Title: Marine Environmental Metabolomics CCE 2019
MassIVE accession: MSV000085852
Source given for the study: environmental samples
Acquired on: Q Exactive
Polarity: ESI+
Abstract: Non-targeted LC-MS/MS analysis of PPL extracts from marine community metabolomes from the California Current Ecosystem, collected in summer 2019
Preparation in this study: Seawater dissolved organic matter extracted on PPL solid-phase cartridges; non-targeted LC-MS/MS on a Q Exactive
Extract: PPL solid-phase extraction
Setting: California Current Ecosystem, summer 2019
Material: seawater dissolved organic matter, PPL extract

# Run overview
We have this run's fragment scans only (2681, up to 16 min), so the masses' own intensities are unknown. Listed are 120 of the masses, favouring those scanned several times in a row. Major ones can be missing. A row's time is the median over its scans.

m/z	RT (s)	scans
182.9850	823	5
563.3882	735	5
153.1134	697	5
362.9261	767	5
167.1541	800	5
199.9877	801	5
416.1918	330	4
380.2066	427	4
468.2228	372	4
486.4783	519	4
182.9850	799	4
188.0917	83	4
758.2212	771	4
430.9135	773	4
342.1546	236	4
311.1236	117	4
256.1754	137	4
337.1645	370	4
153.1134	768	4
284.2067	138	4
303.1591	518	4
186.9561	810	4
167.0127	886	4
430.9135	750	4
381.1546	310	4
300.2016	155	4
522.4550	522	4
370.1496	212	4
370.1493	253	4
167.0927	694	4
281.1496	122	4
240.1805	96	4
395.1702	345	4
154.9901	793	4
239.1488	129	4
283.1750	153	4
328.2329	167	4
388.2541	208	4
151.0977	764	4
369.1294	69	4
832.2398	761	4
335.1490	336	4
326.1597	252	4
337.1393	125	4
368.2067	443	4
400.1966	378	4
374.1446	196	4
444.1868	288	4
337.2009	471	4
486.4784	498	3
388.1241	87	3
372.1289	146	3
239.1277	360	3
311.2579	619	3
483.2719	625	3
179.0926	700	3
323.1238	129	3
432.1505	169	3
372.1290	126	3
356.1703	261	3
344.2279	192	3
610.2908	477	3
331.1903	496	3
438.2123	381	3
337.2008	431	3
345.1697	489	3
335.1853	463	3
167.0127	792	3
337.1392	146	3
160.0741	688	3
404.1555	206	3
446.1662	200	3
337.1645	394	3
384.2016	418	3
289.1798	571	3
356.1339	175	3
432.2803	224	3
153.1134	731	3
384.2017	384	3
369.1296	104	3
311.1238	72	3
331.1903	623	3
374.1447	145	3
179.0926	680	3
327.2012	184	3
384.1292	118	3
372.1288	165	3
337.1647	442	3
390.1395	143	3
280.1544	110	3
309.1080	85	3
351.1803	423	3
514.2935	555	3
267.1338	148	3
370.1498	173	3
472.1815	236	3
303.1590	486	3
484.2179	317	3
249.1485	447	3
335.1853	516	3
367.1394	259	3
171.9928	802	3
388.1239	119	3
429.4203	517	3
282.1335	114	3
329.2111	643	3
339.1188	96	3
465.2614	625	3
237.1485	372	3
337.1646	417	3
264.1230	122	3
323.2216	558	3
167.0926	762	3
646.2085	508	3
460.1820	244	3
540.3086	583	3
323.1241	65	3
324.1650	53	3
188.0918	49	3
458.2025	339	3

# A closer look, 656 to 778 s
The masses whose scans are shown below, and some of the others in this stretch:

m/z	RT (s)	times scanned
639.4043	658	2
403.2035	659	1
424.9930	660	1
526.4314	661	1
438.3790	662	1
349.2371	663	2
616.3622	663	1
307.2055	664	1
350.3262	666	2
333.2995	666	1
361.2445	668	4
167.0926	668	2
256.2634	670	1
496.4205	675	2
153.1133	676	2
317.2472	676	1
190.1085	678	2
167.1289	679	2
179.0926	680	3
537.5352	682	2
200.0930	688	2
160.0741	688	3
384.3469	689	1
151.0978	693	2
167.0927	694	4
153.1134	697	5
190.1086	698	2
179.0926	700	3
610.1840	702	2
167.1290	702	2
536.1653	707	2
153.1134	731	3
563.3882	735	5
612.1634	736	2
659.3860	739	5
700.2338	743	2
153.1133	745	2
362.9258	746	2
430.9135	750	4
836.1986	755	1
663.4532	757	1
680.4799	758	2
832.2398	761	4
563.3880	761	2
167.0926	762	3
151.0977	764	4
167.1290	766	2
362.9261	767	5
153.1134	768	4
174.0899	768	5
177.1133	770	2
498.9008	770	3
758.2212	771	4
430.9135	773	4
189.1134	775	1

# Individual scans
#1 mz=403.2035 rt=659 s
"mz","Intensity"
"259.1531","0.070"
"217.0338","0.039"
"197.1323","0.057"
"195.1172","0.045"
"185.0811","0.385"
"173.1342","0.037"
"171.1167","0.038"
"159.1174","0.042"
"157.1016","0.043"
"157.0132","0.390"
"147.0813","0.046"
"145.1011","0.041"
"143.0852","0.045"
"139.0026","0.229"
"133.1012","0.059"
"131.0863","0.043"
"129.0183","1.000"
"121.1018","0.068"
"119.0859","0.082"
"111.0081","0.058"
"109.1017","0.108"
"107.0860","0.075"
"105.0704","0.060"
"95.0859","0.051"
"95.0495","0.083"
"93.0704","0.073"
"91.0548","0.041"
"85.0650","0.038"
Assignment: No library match. No formula scored well. By mass alone: 129.0183 C5H5O4+, 121.1018 C9H13+, 119.0859 C9H11+, 111.0081 C5H3O3+, 109.1017 C8H13+, 107.0860 C8H11+, 105.0704 C8H9+, 95.0859 C7H11+, 95.0495 C6H7O+, 93.0704 C7H9+.

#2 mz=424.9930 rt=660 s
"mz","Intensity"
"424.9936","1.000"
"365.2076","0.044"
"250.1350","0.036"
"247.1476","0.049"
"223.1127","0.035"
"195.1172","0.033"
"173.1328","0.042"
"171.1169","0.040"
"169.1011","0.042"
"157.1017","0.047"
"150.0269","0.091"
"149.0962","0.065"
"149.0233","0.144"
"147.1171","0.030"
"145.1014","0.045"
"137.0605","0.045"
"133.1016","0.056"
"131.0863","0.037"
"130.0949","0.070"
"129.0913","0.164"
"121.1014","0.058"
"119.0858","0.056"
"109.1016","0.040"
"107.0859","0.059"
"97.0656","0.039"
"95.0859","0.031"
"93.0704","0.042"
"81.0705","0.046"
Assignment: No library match. No formula scored well. By mass alone: 173.1328 C13H17+, 171.1169 C13H15+, 157.1017 C12H13+, 149.0962 C10H13O+, 149.0233 C8H5O3+, 147.1171 C11H15+, 137.0605 C8H9O2+, 131.0863 C10H11+, 129.0913 C7H13O2+, 121.1014 C9H13+, 119.0858 C9H11+, 109.1016 C8H13+, 107.0859 C8H11+, 97.0656 C6H9O+, 95.0859 C7H11+, 93.0704 C7H9+, 81.0705 C6H9+. Possible markers: 149.0233 (phthalate).

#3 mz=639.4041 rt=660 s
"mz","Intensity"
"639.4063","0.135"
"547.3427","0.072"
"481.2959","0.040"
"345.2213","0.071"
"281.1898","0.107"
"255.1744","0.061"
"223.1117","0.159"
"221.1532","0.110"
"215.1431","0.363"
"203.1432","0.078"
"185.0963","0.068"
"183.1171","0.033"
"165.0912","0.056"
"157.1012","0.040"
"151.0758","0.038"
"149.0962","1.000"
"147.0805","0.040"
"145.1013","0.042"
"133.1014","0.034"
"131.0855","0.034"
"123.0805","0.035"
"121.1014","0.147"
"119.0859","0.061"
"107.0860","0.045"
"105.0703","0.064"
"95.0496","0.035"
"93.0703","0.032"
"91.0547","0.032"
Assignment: Tentative composition C42H55O5+.
Peaks:
  639.4063 = C42H55O5+ precursor
  547.3427 = C35H47O5+ (loss of C7H8)
  481.2959 = C30H41O5+
  345.2213 = C25H29O+
  255.1744 = C18H23O+
  223.1117 = C16H15O+
  221.1532 = C14H21O2+
  215.1431 = C15H19O+
  203.1432 = C14H19O+
  185.0963 = C13H13O+
  165.0912 = C10H13O2+
  157.1012 = C12H13+
  149.0962 = C10H13O+
  147.0805 = C10H11O+
  121.1014 = C9H13+
  119.0859 = C9H11+
  107.0860 = C8H11+
  105.0703 = C8H9+

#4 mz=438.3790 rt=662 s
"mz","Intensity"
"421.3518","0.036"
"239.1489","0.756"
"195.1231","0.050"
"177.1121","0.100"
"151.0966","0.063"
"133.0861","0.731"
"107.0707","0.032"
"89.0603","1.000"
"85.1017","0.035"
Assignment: Ion C23H52NO6+, likely [M+NH4]+ of C23H48O6; structure open.
Possible structures for C23H48O6 [M+NH4]+ (probability):
  2-[2-[2-[2-(2-tridecoxyethoxy)ethoxy]ethoxy]ethoxy]ethanol, CCCCCCCCCCCCCOCCOCCOCCOCCOCCO: 20%
  CCCCCCCCCCCC(C)OCCOCCOCCOCCOCCO (in silico): 11%
  none of these: 69%
Peaks:
  239.1489 = C10H23O6+
  195.1231 = C8H19O5+
  151.0966 = C6H15O4+

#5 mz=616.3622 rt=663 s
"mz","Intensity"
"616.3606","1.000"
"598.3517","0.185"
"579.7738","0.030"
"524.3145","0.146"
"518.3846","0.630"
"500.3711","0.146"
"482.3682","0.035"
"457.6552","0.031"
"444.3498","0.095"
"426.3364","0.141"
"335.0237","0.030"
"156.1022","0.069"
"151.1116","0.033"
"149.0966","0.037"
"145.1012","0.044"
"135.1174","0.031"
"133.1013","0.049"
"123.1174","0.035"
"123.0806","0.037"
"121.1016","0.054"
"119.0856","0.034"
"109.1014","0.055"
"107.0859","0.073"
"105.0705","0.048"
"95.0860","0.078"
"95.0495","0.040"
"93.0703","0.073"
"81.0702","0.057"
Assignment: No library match. Candidate ion formulas, none certain: C31H55NO9P+ 0.50. By mass alone: 156.1022 C8H14NO2+, 151.1116 C10H15O+, 149.0966 C10H13O+, 123.1174 C9H15+, 123.0806 C8H11O+, 121.1016 C9H13+, 119.0856 C9H11+, 109.1014 C8H13+, 107.0859 C8H11+, 105.0705 C8H9+, 95.0860 C7H11+, 95.0495 C6H7O+, 93.0703 C7H9+, 81.0702 C6H9+.

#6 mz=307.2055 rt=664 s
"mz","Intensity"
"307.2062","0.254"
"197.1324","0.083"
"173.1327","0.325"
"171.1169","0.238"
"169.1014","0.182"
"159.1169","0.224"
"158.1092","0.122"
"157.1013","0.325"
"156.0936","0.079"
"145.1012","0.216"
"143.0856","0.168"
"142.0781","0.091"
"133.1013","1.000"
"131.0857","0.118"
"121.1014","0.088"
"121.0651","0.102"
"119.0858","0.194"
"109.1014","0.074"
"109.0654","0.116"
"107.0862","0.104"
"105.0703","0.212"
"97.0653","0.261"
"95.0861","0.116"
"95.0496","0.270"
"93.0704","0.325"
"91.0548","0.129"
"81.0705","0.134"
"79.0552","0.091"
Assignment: Tentative composition C22H27O+.
Peaks:
  307.2062 = C22H27O+ precursor
  197.1324 = C15H17+
  173.1327 = C13H17+
  171.1169 = C13H15+
  169.1014 = C13H13+
  159.1169 = C12H15+
  158.1092 = C12H14+•
  157.1013 = C12H13+
  143.0856 = C11H11+
  131.0857 = C10H11+
  121.1014 = C9H13+
  121.0651 = C8H9O+
  119.0858 = C9H11+
  109.1014 = C8H13+
  109.0654 = C7H9O+
  107.0862 = C8H11+
  105.0703 = C8H9+
  97.0653 = C6H9O+
  95.0861 = C7H11+
  95.0496 = C6H7O+
  93.0704 = C7H9+
  91.0548 = C7H7+
  81.0705 = C6H9+
  79.0552 = C6H7+

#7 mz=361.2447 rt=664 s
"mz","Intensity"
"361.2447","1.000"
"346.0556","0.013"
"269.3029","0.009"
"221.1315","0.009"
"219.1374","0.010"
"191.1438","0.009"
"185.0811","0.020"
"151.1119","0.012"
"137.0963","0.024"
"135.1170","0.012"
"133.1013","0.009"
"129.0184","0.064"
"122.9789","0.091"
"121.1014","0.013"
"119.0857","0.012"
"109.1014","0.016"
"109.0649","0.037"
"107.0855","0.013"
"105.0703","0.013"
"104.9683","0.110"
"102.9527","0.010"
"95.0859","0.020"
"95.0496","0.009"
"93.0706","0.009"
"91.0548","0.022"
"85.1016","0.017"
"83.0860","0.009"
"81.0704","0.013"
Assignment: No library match. No formula scored well. By mass alone: 151.1119 C10H15O+, 137.0963 C9H13O+, 135.1170 C10H15+, 129.0184 C5H5O4+, 121.1014 C9H13+, 119.0857 C9H11+, 109.1014 C8H13+, 109.0649 C7H9O+, 107.0855 C8H11+, 105.0703 C8H9+, 95.0859 C7H11+, 95.0496 C6H7O+, 93.0706 C7H9+, 91.0548 C7H7+, 85.1016 C6H13+, 83.0860 C6H11+, 81.0704 C6H9+. Possible markers: 91.0548 (benzyl or tropylium).

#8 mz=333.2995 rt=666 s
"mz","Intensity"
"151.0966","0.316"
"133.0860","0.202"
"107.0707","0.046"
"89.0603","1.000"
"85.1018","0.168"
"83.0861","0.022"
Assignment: Tentatively 2-[2-(2-tridecoxyethoxy)ethoxy]ethanol, CCCCCCCCCCCCCOCCOCCOCCO or a related isomer (C19H40O4, [M+H]+).
Peaks:
  151.0966 = C6H15O4+
  107.0707 = C4H11O3+
  85.1018 = C6H13+

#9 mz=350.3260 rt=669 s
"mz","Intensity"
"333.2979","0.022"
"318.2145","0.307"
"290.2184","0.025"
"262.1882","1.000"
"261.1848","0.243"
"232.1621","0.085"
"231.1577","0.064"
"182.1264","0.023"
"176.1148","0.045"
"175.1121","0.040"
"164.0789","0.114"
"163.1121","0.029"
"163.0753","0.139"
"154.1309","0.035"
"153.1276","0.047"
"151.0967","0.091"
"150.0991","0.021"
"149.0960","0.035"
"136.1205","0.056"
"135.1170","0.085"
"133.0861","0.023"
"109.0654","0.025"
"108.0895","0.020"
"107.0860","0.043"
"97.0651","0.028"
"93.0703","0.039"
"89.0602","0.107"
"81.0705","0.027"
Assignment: Comes out with scan 8, and the two masses fit one molecule, C19H40O4, as [M+H]+ there and [M+NH4]+ here. The ion is then C19H44NO4+.

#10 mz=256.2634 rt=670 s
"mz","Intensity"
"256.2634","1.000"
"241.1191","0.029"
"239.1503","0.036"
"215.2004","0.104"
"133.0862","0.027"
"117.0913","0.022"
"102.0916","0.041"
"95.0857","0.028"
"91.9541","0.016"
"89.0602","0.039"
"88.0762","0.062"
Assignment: Tentative composition C16H34NO+.

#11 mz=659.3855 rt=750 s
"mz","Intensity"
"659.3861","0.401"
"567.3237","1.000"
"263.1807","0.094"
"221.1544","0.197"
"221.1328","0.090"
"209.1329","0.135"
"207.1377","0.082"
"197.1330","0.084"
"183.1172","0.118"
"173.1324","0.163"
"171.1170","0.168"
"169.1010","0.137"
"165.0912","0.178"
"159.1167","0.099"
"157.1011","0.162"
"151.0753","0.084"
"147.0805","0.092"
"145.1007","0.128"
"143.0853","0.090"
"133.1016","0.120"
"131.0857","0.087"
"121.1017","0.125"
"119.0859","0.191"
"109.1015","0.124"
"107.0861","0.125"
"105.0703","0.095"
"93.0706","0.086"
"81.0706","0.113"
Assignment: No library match. No formula scored well. By mass alone: 171.1170 C13H15+, 147.0805 C10H11O+, 131.0857 C10H11+, 121.1017 C9H13+, 119.0859 C9H11+, 109.1015 C8H13+, 107.0861 C8H11+, 105.0703 C8H9+, 93.0706 C7H9+, 81.0706 C6H9+.

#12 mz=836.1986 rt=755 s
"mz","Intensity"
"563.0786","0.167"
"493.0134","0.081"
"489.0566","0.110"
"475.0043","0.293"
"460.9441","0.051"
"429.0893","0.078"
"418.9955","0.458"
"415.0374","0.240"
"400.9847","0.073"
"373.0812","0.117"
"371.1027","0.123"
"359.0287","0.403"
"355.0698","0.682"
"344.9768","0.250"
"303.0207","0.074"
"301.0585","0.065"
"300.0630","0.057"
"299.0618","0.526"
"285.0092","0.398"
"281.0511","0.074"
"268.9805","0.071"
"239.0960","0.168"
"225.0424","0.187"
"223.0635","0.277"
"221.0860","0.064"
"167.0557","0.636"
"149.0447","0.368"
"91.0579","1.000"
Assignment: Likely siloxane background ion.

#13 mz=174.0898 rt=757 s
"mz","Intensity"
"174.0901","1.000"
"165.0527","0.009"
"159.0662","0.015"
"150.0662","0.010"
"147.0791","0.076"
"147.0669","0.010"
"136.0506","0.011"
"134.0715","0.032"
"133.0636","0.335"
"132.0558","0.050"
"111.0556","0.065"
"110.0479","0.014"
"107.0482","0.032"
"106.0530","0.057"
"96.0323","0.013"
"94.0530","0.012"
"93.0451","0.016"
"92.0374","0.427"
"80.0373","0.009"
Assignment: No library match. No formula scored well. Mass differences fit HCN to 147.0791. By mass alone: 134.0715 C7H8N3+, 132.0558 C7H6N3+.

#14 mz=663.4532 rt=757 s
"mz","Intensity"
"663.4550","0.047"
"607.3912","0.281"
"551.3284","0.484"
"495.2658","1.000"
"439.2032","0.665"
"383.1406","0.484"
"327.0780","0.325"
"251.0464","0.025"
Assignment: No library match. Candidate ion formulas, none certain: C42H64O4P+ 0.55; C44H59N2O3+ 0.11. The first would be C42H63O4P as [M+H]+. Assuming C42H64O4P+: peaks explained: 607.3912 C38H56O4P+, 551.3284 C34H48O4P+, 495.2658 C30H40O4P+, 439.2032 C26H32O4P+, 383.1406 C22H24O4P+, 327.0780 C18H16O4P+. Mass differences fit C4H8 to 607.3912.

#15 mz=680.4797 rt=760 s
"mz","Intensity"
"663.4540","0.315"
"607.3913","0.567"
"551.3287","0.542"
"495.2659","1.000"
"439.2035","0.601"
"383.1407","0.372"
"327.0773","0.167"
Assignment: Likely Tris(2,4-di-tert-butylphenyl)phosphate, CC(C)(C)c1ccc(OP(=O)(Oc2ccc(C(C)(C)C)cc2C(C)(C)C)Oc2ccc(C(C)(C)C)cc2C(C)(C)C)c(C(C)(C)C)c1 (C42H63O4P, [M+NH4]+). Class: Organic phosphoric acids and derivatives.
Possible structures for C42H63O4P [M+NH4]+ (probability):
  Tris(2,4-di-tert-butylphenyl)phosphate, CC(C)(C)c1ccc(OP(=O)(Oc2ccc(C(C)(C)C)cc2C(C)(C)C)Oc2ccc(C(C)(C)C)cc2C(C)(C)C)c(C(C)(C)C)c1: 84%
  none of these: 16%
Peaks:
  663.4540 = C42H64O4P+ (loss of NH3)
  607.3913 = C38H56O4P+ (loss of C4H11N)
  551.3287 = C34H48O4P+
  495.2659 = C30H40O4P+
  439.2035 = C26H32O4P+
  383.1407 = C22H24O4P+

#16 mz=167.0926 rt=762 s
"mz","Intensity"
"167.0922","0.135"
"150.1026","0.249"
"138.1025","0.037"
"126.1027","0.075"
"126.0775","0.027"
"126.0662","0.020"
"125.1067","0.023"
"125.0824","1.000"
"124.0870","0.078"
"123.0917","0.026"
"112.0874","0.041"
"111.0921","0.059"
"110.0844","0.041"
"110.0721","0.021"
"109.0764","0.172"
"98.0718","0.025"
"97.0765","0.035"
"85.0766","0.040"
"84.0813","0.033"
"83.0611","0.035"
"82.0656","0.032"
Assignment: Ion C7H11N4O+, likely [M+H]+ of C7H10N4O; structure open. Class: Organonitrogen compounds.
Possible structures for C7H10N4O [M+H]+ (probability):
  CC(=O)Nc1nc(C)nc(C)n1 (in silico): 9%
  CC(=O)Nc1nnc(C)c(C)n1 (in silico): 5%
  N-(4-amino-2-methylpyrimidin-5-yl)acetamide, CC(=O)Nc1cnc(C)nc1N: 4%
  none of these: 82%
Peaks:
  167.0922 = C7H11N4O+ precursor
  125.0824 = C5H9N4+ (loss of C2H2O)
  124.0870 = C6H10N3+ (loss of HNCO)
  112.0874 = C5H10N3+ (loss of C2HNO)
  111.0921 = C6H11N2+ (loss of CN2O)
  109.0764 = C6H9N2+ (loss of CH2N2O)
  85.0766 = C4H9N2+ (loss of C3H2N2O)

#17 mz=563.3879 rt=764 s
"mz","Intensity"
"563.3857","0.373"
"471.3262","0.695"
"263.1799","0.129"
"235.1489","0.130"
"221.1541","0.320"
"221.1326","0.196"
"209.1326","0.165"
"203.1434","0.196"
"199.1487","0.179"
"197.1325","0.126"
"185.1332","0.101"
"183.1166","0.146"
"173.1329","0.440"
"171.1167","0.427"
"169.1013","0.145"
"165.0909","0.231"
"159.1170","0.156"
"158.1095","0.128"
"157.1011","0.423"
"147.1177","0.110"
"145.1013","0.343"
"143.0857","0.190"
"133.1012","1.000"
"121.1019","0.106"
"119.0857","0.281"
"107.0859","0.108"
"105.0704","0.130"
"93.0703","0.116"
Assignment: Ion C40H51O2+, likely [M+H]+ of C40H50O2; structure open. Class: Prenol lipids.
Peaks:
  563.3857 = C40H51O2+ precursor
  471.3262 = C33H43O2+ (loss of C7H8)
  263.1799 = C20H23+
  235.1489 = C18H19+
  221.1541 = C14H21O2+
  221.1326 = C17H17+
  209.1326 = C16H17+
  203.1434 = C14H19O+
  199.1487 = C15H19+
  197.1325 = C15H17+
  185.1332 = C14H17+
  183.1166 = C14H15+
  173.1329 = C13H17+
  171.1167 = C13H15+
  169.1013 = C13H13+
  165.0909 = C10H13O2+
  159.1170 = C12H15+
  158.1095 = C12H14+•
  157.1011 = C12H13+
  147.1177 = C11H15+
  143.0857 = C11H11+
  121.1019 = C9H13+
  119.0857 = C9H11+
  107.0859 = C8H11+
  105.0704 = C8H9+
  93.0703 = C7H9+

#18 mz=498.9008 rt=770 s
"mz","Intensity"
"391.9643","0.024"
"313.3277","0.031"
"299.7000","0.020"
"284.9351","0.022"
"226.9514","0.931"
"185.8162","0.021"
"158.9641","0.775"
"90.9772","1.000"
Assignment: Likely salt cluster ion.

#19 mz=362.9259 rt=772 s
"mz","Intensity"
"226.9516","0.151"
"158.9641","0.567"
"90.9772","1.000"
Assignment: Likely salt cluster ion.

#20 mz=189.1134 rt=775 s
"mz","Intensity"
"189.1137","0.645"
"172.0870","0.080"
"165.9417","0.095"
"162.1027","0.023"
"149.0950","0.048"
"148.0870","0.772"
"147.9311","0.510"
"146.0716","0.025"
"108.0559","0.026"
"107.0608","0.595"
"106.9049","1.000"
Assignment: Ion formula C10H13N4+; adduct and structure open.

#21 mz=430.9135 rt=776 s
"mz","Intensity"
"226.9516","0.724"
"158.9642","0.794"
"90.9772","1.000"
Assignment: Likely salt cluster ion.

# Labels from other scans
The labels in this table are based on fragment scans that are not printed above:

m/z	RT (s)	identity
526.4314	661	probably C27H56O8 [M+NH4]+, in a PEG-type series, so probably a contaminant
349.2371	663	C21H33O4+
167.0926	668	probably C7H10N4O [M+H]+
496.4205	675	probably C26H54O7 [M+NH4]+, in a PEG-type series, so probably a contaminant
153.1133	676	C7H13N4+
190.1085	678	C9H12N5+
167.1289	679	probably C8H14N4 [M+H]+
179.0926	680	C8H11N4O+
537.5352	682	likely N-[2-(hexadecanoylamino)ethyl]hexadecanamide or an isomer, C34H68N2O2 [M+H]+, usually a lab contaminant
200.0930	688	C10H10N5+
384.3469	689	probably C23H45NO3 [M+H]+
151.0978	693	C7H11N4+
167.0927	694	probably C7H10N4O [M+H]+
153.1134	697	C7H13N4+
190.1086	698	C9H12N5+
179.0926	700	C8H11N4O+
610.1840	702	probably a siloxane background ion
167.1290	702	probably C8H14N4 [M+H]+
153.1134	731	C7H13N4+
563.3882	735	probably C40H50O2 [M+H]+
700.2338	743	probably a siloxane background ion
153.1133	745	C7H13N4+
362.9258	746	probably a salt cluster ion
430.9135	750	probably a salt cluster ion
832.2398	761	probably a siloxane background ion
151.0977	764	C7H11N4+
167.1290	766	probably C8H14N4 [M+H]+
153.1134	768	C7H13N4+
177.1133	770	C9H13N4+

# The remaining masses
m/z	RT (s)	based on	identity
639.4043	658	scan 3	tentatively C42H55O5+
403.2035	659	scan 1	unlabelled
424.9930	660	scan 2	unlabelled
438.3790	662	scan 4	probably C23H48O6 [M+NH4]+, in a PEG-type series, so probably a contaminant
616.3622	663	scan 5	unlabelled
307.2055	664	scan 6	tentatively C22H27O+
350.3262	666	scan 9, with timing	probably [M+NH4]+ of the molecule that gives 333.2995 (tentatively 2-[2-(2-tridecoxyethoxy)ethoxy]ethanol or an isomer), usually a lab contaminant
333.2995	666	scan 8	tentatively 2-[2-(2-tridecoxyethoxy)ethoxy]ethanol or an isomer, C19H40O4 [M+H]+, usually a lab contaminant
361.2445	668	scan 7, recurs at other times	unlabelled (perhaps background, or a peak's tail)
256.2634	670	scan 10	tentatively C16H34NO+
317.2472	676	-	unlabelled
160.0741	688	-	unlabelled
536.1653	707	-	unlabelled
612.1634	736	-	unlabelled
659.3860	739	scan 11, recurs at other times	unlabelled (perhaps background, or a peak's tail)
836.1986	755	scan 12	probably a siloxane background ion
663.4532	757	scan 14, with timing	probably [M+H]+ of the molecule that gives 680.4799 (likely Tris(2,4-di-tert-butylphenyl)phosphate), usually a lab contaminant
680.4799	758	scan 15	likely Tris(2,4-di-tert-butylphenyl)phosphate, C42H63O4P [M+NH4]+, usually a lab contaminant
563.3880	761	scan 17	probably C40H50O2 [M+H]+
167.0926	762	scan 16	probably C7H10N4O [M+H]+
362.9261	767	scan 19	probably a salt cluster ion
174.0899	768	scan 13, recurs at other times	unlabelled (perhaps background, or a peak's tail)
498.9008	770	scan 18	probably a salt cluster ion
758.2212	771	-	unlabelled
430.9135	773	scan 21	probably a salt cluster ion
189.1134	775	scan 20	probably C10H13N4+

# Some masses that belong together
- At 666 s, 2 masses probably come from one molecule, tentatively 2-[2-(2-tridecoxyethoxy)ethoxy]ethanol or an isomer (C19H40O4), usually a lab contaminant: 333.2995 [M+H]+ and 350.3262 [M+NH4]+.
- At 758 s, 2 masses probably come from one molecule, likely Tris(2,4-di-tert-butylphenyl)phosphate (C42H63O4P), usually a lab contaminant: 680.4799 [M+NH4]+ and 663.4532 [M+H]+.